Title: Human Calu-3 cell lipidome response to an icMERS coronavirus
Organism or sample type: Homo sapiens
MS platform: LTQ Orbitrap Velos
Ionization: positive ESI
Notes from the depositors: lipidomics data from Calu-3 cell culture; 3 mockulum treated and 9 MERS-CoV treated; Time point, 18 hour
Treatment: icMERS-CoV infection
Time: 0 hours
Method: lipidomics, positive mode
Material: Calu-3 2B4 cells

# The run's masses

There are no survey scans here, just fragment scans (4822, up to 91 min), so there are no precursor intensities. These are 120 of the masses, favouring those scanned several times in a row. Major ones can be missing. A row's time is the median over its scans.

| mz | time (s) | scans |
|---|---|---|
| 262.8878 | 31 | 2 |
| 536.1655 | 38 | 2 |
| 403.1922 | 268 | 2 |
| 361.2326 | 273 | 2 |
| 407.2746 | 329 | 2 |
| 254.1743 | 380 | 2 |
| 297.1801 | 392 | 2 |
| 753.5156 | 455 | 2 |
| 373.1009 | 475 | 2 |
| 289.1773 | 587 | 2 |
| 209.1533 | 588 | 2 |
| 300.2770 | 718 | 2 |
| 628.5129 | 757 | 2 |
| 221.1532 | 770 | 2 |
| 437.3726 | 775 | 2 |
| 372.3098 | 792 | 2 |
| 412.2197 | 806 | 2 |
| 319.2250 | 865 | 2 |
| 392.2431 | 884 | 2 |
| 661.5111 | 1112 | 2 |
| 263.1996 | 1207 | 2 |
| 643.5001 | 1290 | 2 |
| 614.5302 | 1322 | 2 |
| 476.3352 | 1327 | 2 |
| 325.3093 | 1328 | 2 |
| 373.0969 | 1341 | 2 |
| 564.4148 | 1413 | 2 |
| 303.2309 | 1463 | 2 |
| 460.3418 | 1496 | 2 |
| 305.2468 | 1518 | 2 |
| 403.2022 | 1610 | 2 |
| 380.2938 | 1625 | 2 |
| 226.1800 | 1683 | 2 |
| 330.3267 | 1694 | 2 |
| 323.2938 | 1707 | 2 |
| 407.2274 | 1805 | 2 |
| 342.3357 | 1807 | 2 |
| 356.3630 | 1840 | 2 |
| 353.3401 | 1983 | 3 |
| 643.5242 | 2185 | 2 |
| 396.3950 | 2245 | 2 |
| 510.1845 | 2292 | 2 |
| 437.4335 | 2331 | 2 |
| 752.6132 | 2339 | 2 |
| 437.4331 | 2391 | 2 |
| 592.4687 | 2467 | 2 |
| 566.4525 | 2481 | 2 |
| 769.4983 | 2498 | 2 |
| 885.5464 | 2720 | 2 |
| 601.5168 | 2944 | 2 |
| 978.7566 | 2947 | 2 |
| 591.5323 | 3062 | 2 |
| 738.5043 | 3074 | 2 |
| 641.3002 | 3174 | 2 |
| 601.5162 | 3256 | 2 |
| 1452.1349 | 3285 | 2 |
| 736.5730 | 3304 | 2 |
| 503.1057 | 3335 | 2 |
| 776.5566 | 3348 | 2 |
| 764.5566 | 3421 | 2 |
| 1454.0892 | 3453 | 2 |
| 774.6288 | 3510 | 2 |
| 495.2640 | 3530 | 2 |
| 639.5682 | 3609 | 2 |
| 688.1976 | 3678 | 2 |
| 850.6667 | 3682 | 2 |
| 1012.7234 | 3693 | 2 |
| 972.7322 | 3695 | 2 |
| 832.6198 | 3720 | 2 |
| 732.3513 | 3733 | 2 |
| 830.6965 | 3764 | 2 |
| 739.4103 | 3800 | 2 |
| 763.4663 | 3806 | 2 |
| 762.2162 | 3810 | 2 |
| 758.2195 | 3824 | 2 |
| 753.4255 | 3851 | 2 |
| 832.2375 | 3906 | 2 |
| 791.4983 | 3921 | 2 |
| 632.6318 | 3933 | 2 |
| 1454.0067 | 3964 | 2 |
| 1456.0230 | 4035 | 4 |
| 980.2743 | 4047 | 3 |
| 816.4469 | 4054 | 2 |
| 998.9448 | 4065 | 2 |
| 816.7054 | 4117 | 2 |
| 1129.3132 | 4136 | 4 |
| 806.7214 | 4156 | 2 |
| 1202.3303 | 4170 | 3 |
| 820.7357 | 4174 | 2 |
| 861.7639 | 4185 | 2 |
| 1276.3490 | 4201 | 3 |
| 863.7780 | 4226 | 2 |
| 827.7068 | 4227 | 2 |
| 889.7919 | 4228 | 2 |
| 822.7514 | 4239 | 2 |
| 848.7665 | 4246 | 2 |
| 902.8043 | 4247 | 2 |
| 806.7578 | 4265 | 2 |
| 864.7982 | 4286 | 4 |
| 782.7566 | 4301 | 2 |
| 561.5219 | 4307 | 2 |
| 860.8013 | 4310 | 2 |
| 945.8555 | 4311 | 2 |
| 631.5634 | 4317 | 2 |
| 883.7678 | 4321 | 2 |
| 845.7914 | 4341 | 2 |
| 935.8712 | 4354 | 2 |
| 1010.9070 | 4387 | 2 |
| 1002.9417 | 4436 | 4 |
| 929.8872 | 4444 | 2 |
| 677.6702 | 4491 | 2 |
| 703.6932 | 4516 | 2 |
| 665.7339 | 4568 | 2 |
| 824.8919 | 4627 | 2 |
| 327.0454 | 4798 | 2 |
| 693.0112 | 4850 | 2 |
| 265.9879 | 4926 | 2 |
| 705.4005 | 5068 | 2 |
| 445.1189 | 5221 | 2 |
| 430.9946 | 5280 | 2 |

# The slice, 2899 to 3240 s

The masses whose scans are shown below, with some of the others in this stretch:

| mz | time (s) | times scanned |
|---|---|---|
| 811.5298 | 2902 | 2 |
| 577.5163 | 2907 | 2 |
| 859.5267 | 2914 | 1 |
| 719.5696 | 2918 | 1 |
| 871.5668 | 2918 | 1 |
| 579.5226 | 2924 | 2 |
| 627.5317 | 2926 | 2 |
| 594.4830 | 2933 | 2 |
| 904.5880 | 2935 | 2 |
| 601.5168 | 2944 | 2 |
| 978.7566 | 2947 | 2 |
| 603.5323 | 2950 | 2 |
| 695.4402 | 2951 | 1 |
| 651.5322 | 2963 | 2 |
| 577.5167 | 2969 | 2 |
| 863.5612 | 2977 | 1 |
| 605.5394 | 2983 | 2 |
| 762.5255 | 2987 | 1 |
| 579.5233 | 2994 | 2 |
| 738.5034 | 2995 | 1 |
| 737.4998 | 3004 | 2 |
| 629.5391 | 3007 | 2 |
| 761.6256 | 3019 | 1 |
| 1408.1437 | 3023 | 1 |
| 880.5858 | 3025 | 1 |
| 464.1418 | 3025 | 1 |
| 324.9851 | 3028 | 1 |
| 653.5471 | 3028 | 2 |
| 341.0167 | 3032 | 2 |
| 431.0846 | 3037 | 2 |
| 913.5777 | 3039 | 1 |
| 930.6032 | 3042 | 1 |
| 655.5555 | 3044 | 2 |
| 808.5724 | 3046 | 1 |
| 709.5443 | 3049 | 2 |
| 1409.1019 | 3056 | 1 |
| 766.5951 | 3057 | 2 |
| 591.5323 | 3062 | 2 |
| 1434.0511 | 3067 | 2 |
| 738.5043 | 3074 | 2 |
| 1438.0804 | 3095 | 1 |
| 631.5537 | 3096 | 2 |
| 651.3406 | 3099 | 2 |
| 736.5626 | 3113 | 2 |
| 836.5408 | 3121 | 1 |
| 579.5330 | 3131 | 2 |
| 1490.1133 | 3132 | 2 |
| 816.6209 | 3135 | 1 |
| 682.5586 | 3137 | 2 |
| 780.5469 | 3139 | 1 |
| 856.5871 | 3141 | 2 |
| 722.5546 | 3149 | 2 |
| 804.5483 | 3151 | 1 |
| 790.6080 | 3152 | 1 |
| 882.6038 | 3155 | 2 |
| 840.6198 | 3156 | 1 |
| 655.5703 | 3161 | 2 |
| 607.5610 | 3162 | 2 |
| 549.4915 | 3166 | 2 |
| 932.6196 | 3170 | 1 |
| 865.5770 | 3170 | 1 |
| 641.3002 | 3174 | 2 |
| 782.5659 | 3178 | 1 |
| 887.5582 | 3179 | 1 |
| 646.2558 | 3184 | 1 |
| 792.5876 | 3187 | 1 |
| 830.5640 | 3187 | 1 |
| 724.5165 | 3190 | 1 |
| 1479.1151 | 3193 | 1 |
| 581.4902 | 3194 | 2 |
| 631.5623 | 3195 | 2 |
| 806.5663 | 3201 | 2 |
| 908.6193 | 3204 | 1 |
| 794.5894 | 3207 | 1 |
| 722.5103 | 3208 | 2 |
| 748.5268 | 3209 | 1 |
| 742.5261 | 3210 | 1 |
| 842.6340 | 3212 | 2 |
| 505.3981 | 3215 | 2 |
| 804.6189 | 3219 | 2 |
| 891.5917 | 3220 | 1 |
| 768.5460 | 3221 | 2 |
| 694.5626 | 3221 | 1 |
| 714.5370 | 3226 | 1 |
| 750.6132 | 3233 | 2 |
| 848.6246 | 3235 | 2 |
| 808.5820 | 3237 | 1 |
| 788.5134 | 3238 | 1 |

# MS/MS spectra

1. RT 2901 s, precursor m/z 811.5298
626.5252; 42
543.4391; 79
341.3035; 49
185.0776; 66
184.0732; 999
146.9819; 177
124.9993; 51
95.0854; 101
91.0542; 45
Likely the lipid PS 38:5 (C44H76NO10P, [M+H]+). The selected precursor is its M+1 isotope peak.

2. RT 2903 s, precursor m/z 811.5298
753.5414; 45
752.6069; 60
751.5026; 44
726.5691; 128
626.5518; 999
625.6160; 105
Tentative composition C41H80O13P+. Another ion of the same compound would help confirm this.

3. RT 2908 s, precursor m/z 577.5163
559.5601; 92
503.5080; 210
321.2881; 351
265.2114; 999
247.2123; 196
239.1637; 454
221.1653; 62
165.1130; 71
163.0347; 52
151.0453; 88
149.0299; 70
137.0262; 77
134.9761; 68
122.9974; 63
Tentative composition C37H69O4+. This scan alone may not settle the call.

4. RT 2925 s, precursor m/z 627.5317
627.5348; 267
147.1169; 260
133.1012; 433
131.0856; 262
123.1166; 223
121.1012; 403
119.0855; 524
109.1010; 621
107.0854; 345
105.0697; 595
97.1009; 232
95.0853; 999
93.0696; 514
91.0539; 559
Fragment formulas: 109.1010 C8H13+, 95.0853 C7H11+. Likely formula C41H72O5 ([M+H-H2O]+, ion C41H71O4+). Likely class: Glycerolipids.

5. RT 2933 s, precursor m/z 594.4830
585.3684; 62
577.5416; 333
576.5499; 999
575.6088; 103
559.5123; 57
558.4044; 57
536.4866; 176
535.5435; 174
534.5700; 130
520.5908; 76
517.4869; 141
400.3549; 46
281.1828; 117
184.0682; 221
The ion is C32H69NO6P+. This scan alone may not settle the call.

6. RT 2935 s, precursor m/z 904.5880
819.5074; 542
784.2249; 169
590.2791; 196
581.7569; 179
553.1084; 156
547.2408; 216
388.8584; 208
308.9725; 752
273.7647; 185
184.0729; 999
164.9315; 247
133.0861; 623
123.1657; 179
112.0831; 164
Tentative composition C47H87NO13P+. This scan alone may not settle the call.

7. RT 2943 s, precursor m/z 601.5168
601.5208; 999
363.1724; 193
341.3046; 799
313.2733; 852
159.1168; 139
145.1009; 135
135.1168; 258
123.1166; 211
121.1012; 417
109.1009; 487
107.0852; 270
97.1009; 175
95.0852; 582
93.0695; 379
Assigned ions: 341.3046 C21H41O3+, 313.2733 C19H37O3+, 95.0852 C7H11+. Tentative composition C39H69O4+.

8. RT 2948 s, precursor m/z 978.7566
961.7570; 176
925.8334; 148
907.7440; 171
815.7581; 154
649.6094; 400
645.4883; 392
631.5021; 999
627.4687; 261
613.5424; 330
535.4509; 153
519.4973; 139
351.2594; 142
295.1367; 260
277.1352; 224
Tentative composition C57H104NO11+. Likely class: Glycerolipids. This scan alone may not settle the call.

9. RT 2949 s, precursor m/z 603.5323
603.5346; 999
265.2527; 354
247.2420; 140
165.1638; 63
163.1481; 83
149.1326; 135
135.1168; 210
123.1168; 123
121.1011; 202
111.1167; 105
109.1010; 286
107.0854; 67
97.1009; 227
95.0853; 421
Peaks explained: 265.2527 C18H33O+, 135.1168 C10H15+, 121.1011 C9H13+, 109.1010 C8H13+, 97.1009 C7H13+, 95.0853 C7H11+. Likely formula C39H72O5 ([M+H-H2O]+, ion C39H71O4+). Likely class: Glycerolipids.

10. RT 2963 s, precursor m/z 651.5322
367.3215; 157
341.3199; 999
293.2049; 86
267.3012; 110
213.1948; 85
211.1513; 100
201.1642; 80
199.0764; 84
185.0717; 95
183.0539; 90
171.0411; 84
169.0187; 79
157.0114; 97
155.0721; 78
Tentative composition C43H71O4+.

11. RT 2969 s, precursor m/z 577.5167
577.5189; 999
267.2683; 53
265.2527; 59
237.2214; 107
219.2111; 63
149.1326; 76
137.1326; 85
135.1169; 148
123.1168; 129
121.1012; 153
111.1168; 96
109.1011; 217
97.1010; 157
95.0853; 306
Peaks explained: 135.1169 C10H15+, 123.1168 C9H15+, 121.1012 C9H13+, 109.1011 C8H13+, 97.1010 C7H13+, 95.0853 C7H11+. The ion is C37H69O4+. Likely class: Glycerolipids.

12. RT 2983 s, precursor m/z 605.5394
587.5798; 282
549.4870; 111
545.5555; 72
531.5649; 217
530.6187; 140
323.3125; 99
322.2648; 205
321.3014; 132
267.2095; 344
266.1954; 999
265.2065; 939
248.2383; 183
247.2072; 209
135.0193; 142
Tentative composition C39H71O4+. The selected precursor is its M+2 isotope peak.

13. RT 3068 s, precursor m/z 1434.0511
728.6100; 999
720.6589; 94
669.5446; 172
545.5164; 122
Tentative composition C76H152N2NaO16P2+. Another ion of the same compound would help confirm this. Much of the strong signal is not assigned to this ion.

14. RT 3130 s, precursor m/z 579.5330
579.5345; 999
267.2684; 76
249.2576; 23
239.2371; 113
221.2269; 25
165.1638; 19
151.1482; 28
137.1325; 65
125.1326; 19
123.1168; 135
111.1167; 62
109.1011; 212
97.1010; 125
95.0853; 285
Assigned ions: 267.2684 C18H35O+, 239.2371 C16H31O+, 123.1168 C9H15+, 109.1011 C8H13+, 97.1010 C7H13+, 95.0853 C7H11+. The ion is C37H71O4+. Likely class: Glycerolipids.

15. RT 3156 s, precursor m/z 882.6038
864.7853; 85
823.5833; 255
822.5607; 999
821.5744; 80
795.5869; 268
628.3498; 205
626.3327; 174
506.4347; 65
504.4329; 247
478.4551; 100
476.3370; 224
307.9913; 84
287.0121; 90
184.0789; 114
Tentative composition C45H89NO13P+. Another ion of the same compound would help confirm this.

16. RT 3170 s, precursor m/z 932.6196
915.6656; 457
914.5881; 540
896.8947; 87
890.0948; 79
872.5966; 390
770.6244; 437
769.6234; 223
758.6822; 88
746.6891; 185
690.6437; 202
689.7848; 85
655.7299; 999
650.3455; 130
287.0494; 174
Tentative composition C49H91NO13P+. This scan alone may not settle the call.

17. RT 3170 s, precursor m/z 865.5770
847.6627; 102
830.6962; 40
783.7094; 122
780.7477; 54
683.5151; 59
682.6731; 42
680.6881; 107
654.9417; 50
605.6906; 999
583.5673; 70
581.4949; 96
Tentative composition C45H86O13P+. Another ion of the same compound would help confirm this. Much of the strong signal is not assigned to this ion.

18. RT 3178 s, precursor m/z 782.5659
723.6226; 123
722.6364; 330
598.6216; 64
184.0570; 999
The ion is C44H81NO8P+. Another ion of the same compound would help confirm this.

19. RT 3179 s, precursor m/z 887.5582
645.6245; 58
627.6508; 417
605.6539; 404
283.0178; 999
Likely formula C45H85O13P ([M+Na]+, ion C45H85NaO13P+). Likely class: Glycerophospholipids.

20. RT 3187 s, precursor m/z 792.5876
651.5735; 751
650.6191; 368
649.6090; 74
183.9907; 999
Tentative composition C46H83NO7P+.

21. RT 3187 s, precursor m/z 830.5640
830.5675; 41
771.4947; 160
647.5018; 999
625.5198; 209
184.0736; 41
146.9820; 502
Peaks explained: 771.4947 C43H73NaO8P+, 146.9820 C2H5NaO4P+. Likely formula C46H82NO8P ([M+Na]+, ion C46H82NNaO8P+). Likely class: Glycerophospholipids.

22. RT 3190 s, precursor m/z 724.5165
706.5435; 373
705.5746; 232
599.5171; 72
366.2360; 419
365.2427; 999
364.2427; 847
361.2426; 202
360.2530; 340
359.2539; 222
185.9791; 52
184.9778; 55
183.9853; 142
Tentative composition C41H73NO7P+. The selected precursor is its M+2 isotope peak.

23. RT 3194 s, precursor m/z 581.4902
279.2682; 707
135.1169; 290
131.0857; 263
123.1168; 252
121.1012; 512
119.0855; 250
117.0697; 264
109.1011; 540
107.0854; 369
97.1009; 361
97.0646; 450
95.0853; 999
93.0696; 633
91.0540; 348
Peaks explained: 279.2682 C19H35O+, 95.0853 C7H11+. Tentative composition C39H65O3+.

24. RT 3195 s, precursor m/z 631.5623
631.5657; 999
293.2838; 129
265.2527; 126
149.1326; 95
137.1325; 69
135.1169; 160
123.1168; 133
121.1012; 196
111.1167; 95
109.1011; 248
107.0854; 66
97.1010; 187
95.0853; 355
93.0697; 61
Fragments: 121.1012 C9H13+, 109.1011 C8H13+, 97.1010 C7H13+, 95.0853 C7H11+. Tentative composition C41H75O4+.

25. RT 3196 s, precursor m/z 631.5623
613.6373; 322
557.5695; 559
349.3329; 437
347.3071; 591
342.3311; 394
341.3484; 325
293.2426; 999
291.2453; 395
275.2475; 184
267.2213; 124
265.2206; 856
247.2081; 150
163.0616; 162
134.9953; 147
Tentative composition C41H75O4+. This scan alone may not settle the call. Much of the strong signal is not assigned to this ion.

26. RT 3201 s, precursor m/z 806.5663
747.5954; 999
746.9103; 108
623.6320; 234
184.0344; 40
Tentative composition C46H81NO8P+. This scan alone may not settle the call.

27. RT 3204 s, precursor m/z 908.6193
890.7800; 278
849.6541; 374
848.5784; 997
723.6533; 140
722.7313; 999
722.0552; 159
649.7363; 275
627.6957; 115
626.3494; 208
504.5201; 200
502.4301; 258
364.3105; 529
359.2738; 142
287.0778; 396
Assigned ions: 723.6533 C45H87O6+, 359.2738 C27H35+. Tentative composition C47H91NO13P+.

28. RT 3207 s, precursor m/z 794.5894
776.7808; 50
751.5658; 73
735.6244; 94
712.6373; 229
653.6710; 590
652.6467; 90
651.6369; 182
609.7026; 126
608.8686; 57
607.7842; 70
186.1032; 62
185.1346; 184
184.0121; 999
Tentative composition C42H85NO10P+. This scan alone may not settle the call.

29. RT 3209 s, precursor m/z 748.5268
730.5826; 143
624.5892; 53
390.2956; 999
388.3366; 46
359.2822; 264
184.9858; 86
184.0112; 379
Tentative composition C43H75NO7P+. This scan alone may not settle the call.

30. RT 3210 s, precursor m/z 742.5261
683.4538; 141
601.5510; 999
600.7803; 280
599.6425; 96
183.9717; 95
Tentative composition C41H75NO8P+. The selected precursor is its M+2 isotope peak.

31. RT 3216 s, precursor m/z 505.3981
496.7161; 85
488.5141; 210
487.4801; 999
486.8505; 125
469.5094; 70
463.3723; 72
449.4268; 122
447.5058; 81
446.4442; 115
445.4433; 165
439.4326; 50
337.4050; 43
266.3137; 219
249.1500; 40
Tentative composition C30H53N2O4+. This scan alone may not settle the call.

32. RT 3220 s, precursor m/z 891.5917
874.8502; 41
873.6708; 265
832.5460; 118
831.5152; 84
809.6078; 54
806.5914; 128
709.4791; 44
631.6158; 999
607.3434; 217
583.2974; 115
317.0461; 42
Tentative composition C47H88O13P+. Another ion of the same compound would help confirm this.

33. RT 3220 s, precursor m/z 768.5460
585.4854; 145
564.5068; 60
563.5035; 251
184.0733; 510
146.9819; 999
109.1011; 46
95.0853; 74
Likely formula C41H80NO8P ([M+Na]+, ion C41H80NNaO8P+). Likely class: Glycerophospholipids.

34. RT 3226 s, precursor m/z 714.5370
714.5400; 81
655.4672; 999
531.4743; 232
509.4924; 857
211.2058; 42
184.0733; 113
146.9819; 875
Fragments: 655.4672 C35H69NaO7P+, 146.9819 C2H5NaO4P+. Likely the lipid PC O-30:0 (C38H78NO7P, [M+Na]+).

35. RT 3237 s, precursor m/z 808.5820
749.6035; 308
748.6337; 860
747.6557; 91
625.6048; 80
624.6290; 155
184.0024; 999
Tentatively the lipid PC 38:5 (C46H82NO8P, [M+H]+). Much of the strong signal is not assigned to this ion.

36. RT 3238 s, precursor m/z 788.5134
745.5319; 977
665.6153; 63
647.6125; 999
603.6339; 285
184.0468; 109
Tentative composition C43H76NNaO8P+. This scan alone may not settle the call. Much of the strong signal is not assigned to this ion.

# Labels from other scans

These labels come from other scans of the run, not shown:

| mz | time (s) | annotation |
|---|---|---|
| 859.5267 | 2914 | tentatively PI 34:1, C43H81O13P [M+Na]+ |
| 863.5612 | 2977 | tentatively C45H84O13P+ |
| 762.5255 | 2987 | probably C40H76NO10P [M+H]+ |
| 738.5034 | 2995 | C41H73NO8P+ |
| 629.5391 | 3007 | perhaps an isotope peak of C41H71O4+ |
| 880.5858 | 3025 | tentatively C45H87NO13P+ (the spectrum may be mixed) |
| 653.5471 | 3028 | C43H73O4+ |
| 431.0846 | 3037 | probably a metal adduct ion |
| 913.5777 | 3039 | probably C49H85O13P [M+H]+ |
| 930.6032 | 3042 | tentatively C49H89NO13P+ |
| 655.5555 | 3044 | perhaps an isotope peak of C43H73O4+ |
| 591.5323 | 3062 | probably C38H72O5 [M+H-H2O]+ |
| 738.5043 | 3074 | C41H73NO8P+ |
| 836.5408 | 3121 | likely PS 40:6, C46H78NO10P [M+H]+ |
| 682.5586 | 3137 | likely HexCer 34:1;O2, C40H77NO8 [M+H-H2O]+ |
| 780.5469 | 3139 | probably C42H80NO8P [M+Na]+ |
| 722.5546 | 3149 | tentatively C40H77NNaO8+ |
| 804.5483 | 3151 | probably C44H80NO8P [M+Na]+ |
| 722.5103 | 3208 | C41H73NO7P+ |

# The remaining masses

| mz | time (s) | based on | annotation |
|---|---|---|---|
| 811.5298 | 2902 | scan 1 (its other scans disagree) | perhaps an isotope peak of C44H77NO10P+ |
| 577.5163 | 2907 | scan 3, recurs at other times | tentatively C37H69O4+ (perhaps background, or a peak's tail) |
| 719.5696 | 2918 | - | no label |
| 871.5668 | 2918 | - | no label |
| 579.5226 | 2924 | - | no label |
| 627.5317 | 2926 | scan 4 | probably C41H72O5 [M+H-H2O]+ |
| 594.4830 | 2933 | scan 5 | probably C32H69NO6P+ |
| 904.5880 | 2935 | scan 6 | tentatively C47H87NO13P+ |
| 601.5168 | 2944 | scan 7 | tentatively C39H69O4+ |
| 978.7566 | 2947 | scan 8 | tentatively C57H104NO11+ |
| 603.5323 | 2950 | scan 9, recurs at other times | probably C39H72O5 [M+H-H2O]+ (perhaps background, or a peak's tail) |
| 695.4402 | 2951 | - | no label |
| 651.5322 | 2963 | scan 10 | tentatively C43H71O4+ |
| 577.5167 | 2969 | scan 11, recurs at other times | C37H69O4+ (perhaps background, or a peak's tail) |
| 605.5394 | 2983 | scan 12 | perhaps an isotope peak of C39H71O4+ |
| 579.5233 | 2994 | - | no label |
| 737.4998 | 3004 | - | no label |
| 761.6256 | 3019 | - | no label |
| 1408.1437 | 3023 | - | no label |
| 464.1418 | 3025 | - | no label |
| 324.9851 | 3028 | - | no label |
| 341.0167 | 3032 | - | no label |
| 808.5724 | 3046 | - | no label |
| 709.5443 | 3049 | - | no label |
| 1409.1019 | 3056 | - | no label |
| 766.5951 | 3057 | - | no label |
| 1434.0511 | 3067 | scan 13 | tentatively C76H152N2NaO16P2+ (the spectrum may be mixed) |
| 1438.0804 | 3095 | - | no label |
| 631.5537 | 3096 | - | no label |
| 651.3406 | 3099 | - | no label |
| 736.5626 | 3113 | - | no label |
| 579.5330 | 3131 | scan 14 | C37H71O4+ |
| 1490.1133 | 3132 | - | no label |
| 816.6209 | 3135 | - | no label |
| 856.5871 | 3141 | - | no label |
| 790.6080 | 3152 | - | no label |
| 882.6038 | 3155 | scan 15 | tentatively C45H89NO13P+ |
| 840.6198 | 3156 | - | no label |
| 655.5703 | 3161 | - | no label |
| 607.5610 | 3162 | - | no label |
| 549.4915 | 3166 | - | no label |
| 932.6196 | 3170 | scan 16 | tentatively C49H91NO13P+ |
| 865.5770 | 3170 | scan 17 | tentatively C45H86O13P+ (the spectrum may be mixed) |
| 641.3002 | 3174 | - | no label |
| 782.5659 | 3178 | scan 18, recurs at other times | probably C44H81NO8P+ (perhaps background, or a peak's tail) |
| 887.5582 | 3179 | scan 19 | probably C45H85O13P [M+Na]+ |
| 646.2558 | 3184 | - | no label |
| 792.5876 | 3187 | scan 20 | tentatively C46H83NO7P+ |
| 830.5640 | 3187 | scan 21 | probably C46H82NO8P [M+Na]+ |
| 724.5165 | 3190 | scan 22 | perhaps an isotope peak of C41H73NO7P+ |
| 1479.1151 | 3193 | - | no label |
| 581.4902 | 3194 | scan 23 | tentatively C39H65O3+ |
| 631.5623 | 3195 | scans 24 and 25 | tentatively C41H75O4+ |
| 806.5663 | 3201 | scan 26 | tentatively C46H81NO8P+ |
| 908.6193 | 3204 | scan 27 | tentatively C47H91NO13P+ |
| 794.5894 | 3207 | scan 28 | tentatively C42H85NO10P+ |
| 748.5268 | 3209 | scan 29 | tentatively C43H75NO7P+ |
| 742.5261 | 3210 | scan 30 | perhaps an isotope peak of C41H75NO8P+ |
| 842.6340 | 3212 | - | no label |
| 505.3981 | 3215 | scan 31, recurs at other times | tentatively C30H53N2O4+ (perhaps background, or a peak's tail) |
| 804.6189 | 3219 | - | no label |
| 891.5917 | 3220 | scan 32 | tentatively C47H88O13P+ |
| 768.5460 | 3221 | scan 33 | probably C41H80NO8P [M+Na]+ |
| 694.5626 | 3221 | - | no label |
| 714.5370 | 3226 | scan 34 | likely PC O-30:0, C38H78NO7P [M+Na]+ |
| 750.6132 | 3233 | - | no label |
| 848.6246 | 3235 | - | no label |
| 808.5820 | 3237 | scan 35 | tentatively PC 38:5, C46H82NO8P [M+H]+ (the spectrum may be mixed) |
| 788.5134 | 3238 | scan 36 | tentatively C43H76NNaO8P+ (the spectrum may be mixed) |